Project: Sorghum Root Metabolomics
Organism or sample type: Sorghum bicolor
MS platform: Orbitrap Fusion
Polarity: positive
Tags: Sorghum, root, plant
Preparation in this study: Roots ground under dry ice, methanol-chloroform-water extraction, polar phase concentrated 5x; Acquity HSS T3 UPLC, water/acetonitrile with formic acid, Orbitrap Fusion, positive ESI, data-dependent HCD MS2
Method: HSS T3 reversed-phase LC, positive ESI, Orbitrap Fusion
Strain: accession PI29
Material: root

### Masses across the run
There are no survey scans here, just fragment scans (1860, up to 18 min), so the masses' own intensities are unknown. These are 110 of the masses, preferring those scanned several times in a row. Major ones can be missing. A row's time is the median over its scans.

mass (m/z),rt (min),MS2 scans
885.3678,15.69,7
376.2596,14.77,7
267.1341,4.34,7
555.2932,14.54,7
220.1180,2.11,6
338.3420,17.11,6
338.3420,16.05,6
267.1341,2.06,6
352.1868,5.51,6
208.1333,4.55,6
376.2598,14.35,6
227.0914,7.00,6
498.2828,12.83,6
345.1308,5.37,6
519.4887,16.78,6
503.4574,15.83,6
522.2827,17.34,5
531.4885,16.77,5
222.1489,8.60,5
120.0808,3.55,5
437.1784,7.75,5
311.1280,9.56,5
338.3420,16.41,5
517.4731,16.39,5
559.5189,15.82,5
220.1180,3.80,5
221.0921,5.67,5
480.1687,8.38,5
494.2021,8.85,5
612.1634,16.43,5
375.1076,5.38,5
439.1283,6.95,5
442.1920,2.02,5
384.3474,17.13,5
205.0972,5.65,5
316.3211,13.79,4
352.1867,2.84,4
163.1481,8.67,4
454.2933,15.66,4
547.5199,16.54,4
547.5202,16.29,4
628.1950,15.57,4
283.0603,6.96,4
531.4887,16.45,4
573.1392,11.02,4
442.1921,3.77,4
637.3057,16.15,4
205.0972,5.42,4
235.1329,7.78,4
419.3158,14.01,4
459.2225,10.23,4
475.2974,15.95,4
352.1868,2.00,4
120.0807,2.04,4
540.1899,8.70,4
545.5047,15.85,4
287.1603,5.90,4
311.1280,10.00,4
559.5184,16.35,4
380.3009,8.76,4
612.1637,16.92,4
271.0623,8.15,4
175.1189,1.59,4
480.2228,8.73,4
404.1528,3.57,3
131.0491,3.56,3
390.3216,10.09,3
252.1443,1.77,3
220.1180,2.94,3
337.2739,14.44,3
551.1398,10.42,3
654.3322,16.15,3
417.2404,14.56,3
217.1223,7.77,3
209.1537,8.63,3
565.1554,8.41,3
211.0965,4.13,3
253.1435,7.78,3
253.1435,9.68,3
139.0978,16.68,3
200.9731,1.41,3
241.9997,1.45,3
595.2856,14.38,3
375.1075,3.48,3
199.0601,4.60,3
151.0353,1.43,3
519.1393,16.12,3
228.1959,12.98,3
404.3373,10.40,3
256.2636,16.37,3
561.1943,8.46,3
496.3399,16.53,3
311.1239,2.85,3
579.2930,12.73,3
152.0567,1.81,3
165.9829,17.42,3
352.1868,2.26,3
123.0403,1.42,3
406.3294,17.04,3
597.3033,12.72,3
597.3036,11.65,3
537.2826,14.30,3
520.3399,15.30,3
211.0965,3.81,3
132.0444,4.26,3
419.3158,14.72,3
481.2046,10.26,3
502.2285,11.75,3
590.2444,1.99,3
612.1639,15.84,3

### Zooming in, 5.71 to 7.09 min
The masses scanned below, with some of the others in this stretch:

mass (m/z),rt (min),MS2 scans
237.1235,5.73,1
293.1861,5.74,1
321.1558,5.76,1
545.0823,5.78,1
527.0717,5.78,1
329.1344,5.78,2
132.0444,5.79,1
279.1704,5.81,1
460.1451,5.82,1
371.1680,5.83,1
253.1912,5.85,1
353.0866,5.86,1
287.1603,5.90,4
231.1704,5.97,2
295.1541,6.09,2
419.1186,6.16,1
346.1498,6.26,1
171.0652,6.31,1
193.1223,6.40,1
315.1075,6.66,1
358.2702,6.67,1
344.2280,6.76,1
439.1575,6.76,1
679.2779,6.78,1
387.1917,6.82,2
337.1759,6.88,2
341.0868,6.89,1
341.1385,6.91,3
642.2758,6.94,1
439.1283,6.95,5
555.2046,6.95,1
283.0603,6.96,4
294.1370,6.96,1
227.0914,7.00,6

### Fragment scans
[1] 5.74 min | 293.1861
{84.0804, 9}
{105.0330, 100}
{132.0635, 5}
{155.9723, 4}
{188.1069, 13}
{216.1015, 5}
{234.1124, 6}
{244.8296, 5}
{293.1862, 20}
Ion C16H25N2O3+, likely [M]+ of C16H25N2O3; structure open.
Chance of each structure for C16H25N2O3 [M]+: C[N+](C)(C)CCCCC(NC(=O)c1ccccc1)C(=O)O (in silico): 0.15; not listed: 0.85

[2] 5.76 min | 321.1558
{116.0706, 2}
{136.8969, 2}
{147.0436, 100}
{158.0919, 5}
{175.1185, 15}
Ion C15H21N4O4+, likely [M+H]+ of C15H20N4O4; structure open.
Chance of each structure for C15H20N4O4 [M+H]+: N=C(N)NCCCC(NC(=O)C=Cc1ccc(O)cc1)C(=O)O (in silico): 0.11; NC(N)=NCCCC(N)C(=O)OC(=O)C=Cc1ccc(O)cc1: 0.04; N=C(NCCCC(N)C(=O)O)NC(=O)C=Cc1ccc(O)cc1 (in silico): 0.04; not listed: 0.81

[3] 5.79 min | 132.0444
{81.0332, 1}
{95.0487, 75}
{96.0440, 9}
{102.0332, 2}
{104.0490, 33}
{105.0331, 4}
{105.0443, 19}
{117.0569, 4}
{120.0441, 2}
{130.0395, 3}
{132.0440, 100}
Mass differences fit CO to 104.0490. Ion formula probably C8H6NO+. May be an in-source fragment.

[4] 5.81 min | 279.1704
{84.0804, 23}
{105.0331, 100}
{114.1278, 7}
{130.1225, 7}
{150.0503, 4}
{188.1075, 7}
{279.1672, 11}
Ion formula C15H23N2O3+; adduct and structure open.
Chance of each structure for C15H22N2O3 [M+H]+: ethyl (2S)-6-amino-2-benzamidohexanoate, CCOC(=O)C(CCCCN)NC(=O)c1ccccc1: 0.07; CN(C)CCCCC(NC(=O)c1ccccc1)C(=O)O (in silico): 0.06; not listed: 0.87

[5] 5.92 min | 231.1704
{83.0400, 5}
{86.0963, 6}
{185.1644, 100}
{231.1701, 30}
Mass differences fit CH2O2 to 185.1644. Ion C11H23N2O3+, likely [M+H]+ of C11H22N2O3; structure open.

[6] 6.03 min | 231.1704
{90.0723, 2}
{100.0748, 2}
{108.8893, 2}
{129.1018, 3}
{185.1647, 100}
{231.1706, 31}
Mass differences fit CH2O2 to 185.1647. Ion C11H23N2O3+, likely [M+H]+ of C11H22N2O3; structure open.

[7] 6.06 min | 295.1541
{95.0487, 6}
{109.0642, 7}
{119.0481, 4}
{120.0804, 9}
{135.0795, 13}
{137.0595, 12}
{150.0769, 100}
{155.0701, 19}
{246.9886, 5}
Ion C16H23O5+, likely [M+H]+ of C16H22O5; structure open. Some main peaks are unassigned, so the spectrum may be mixed.

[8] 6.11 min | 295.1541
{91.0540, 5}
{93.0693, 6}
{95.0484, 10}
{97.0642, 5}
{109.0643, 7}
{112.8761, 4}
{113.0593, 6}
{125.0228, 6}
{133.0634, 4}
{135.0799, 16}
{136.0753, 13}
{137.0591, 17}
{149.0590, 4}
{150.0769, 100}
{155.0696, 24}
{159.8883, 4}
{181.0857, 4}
Ion C16H23O5+, likely [M+H]+ of C16H22O5; structure open. Some main peaks are unassigned, so the spectrum may be mixed.

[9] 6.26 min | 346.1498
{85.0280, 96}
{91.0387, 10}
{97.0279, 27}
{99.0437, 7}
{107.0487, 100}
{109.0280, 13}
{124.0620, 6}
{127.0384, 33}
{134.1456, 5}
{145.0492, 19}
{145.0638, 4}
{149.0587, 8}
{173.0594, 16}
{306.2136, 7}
Tentatively O=C(O)CCc1ccc(OC2OC(CO)C(O)C(O)C2O)cc1 or a related isomer (C15H20O8, [M+NH4]+).

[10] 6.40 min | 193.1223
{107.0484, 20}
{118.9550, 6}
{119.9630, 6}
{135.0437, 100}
Ion C12H17O2+, likely [M+H]+ of C12H16O2; structure open.

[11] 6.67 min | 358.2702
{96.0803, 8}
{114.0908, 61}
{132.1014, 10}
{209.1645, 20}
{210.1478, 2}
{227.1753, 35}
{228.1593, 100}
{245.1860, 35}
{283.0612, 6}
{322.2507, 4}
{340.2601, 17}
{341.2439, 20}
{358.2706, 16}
[M+H]+ of C18H35N3O4, probably 6-[6-(6-aminohexanoylamino)hexanoylamino]hexanoic acid, NCCCCCC(=O)NCCCCCC(=O)NCCCCCC(=O)O.
Chance of each structure for C18H35N3O4 [M+H]+: 6-[6-(6-aminohexanoylamino)hexanoylamino]hexanoic acid, NCCCCCC(=O)NCCCCCC(=O)NCCCCCC(=O)O: 0.71; not listed: 0.29

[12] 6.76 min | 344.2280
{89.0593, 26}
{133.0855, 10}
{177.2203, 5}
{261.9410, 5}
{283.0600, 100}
Ion formula C14H34NO8+; adduct and structure open. Some main peaks are unassigned, so the spectrum may be mixed.

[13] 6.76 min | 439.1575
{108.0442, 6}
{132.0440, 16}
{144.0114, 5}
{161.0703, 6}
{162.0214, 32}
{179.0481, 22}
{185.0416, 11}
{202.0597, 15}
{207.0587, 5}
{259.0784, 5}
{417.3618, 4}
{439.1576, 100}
Ion formula probably C19H28NaO10+. A better scan would help confirm this.

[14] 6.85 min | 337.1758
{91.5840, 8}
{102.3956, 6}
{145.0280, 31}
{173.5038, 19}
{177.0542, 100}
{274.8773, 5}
Ion C17H25N2O5+, likely [M+H]+ of C17H24N2O5; structure open.

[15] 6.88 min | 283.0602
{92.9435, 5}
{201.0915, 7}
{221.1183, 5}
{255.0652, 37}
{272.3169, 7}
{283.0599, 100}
Mass differences fit CO to 255.0652. Ion formula probably C16H11O5+.

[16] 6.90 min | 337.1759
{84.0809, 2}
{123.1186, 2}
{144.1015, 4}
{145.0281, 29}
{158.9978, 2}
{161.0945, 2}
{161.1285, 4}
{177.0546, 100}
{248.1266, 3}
Ion C17H25N2O5+, likely [M+H]+ of C17H24N2O5; structure open.

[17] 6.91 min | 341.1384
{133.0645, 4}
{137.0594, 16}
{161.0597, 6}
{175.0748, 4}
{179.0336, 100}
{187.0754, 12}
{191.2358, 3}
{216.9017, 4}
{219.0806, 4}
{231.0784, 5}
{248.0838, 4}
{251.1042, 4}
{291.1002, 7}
Ion C20H21O5+, likely [M+H]+ of C20H20O5; structure open.

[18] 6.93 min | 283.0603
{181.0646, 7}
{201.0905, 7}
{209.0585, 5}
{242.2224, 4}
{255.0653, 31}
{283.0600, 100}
Mass differences fit CO to 255.0653, C2H2O3 to 209.0585. Ion C16H11O5+, likely [M+H]+ of C16H10O5; structure open.

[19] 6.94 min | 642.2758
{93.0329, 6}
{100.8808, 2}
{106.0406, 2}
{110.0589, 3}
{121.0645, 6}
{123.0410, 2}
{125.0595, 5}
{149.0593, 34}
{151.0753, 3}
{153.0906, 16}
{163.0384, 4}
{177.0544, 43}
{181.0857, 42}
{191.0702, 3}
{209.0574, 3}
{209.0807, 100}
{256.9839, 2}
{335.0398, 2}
Ion C30H44NO14+, likely [M+NH4]+ of C30H40O14; structure open.

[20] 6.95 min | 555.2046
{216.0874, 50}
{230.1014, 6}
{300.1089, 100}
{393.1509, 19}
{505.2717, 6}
Mass differences fit C6H10O5 to 393.1509. Formula: undetermined. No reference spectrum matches.

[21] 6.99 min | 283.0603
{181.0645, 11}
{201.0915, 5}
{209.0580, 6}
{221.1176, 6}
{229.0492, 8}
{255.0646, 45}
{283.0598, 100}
Mass differences fit CO to 255.0646, C2H2O3 to 209.0580. Ion formula probably C16H11O5+.

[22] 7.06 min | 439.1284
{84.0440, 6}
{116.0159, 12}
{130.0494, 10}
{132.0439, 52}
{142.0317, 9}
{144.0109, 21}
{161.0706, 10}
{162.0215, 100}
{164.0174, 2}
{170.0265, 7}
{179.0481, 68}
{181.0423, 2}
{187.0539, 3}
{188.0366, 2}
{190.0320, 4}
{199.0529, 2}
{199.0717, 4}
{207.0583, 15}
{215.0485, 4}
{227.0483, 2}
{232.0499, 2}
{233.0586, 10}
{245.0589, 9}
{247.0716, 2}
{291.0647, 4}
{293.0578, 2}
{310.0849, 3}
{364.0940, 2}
Ion C18H23N4O7S+, likely [M+H]+ of C18H22N4O7S; structure open.

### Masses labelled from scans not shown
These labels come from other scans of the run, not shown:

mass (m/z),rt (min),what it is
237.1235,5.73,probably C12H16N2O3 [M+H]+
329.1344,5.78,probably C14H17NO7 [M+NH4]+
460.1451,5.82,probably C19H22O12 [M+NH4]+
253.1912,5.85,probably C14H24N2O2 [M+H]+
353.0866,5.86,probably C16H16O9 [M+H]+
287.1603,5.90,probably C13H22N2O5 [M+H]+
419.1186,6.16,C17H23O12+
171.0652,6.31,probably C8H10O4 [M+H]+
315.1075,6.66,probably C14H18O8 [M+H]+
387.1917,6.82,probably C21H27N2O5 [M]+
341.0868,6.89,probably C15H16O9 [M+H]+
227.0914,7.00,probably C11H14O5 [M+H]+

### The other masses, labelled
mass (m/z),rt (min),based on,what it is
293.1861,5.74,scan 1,probably C16H25N2O3 [M]+
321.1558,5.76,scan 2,probably C15H20N4O4 [M+H]+
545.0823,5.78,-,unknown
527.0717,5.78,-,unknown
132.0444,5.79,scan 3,tentatively C8H6NO+
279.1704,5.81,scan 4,C15H23N2O3+
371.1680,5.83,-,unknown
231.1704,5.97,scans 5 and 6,probably C11H22N2O3 [M+H]+
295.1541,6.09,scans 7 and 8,probably C16H22O5 [M+H]+ (the spectrum may be mixed)
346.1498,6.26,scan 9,"tentatively O=C(O)CCc1ccc(OC2OC(CO)C(O)C(O)C2O)cc1 or an isomer, C15H20O8 [M+NH4]+"
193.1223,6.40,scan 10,probably C12H16O2 [M+H]+
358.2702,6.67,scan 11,"likely 6-[6-(6-aminohexanoylamino)hexanoylamino]hexanoic acid, C18H35N3O4 [M+H]+, usually a lab contaminant"
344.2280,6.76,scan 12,probably C14H34NO8+ (the spectrum may be mixed)
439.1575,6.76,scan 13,tentatively C19H28NaO10+
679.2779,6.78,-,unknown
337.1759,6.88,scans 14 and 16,probably C17H24N2O5 [M+H]+
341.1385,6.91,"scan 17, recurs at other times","probably C20H20O5 [M+H]+ (perhaps background, or a peak's tail)"
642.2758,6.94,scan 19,probably C30H40O14 [M+NH4]+
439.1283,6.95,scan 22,probably C18H22N4O7S [M+H]+
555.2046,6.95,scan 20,unknown
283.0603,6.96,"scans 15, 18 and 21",probably C16H10O5 [M+H]+
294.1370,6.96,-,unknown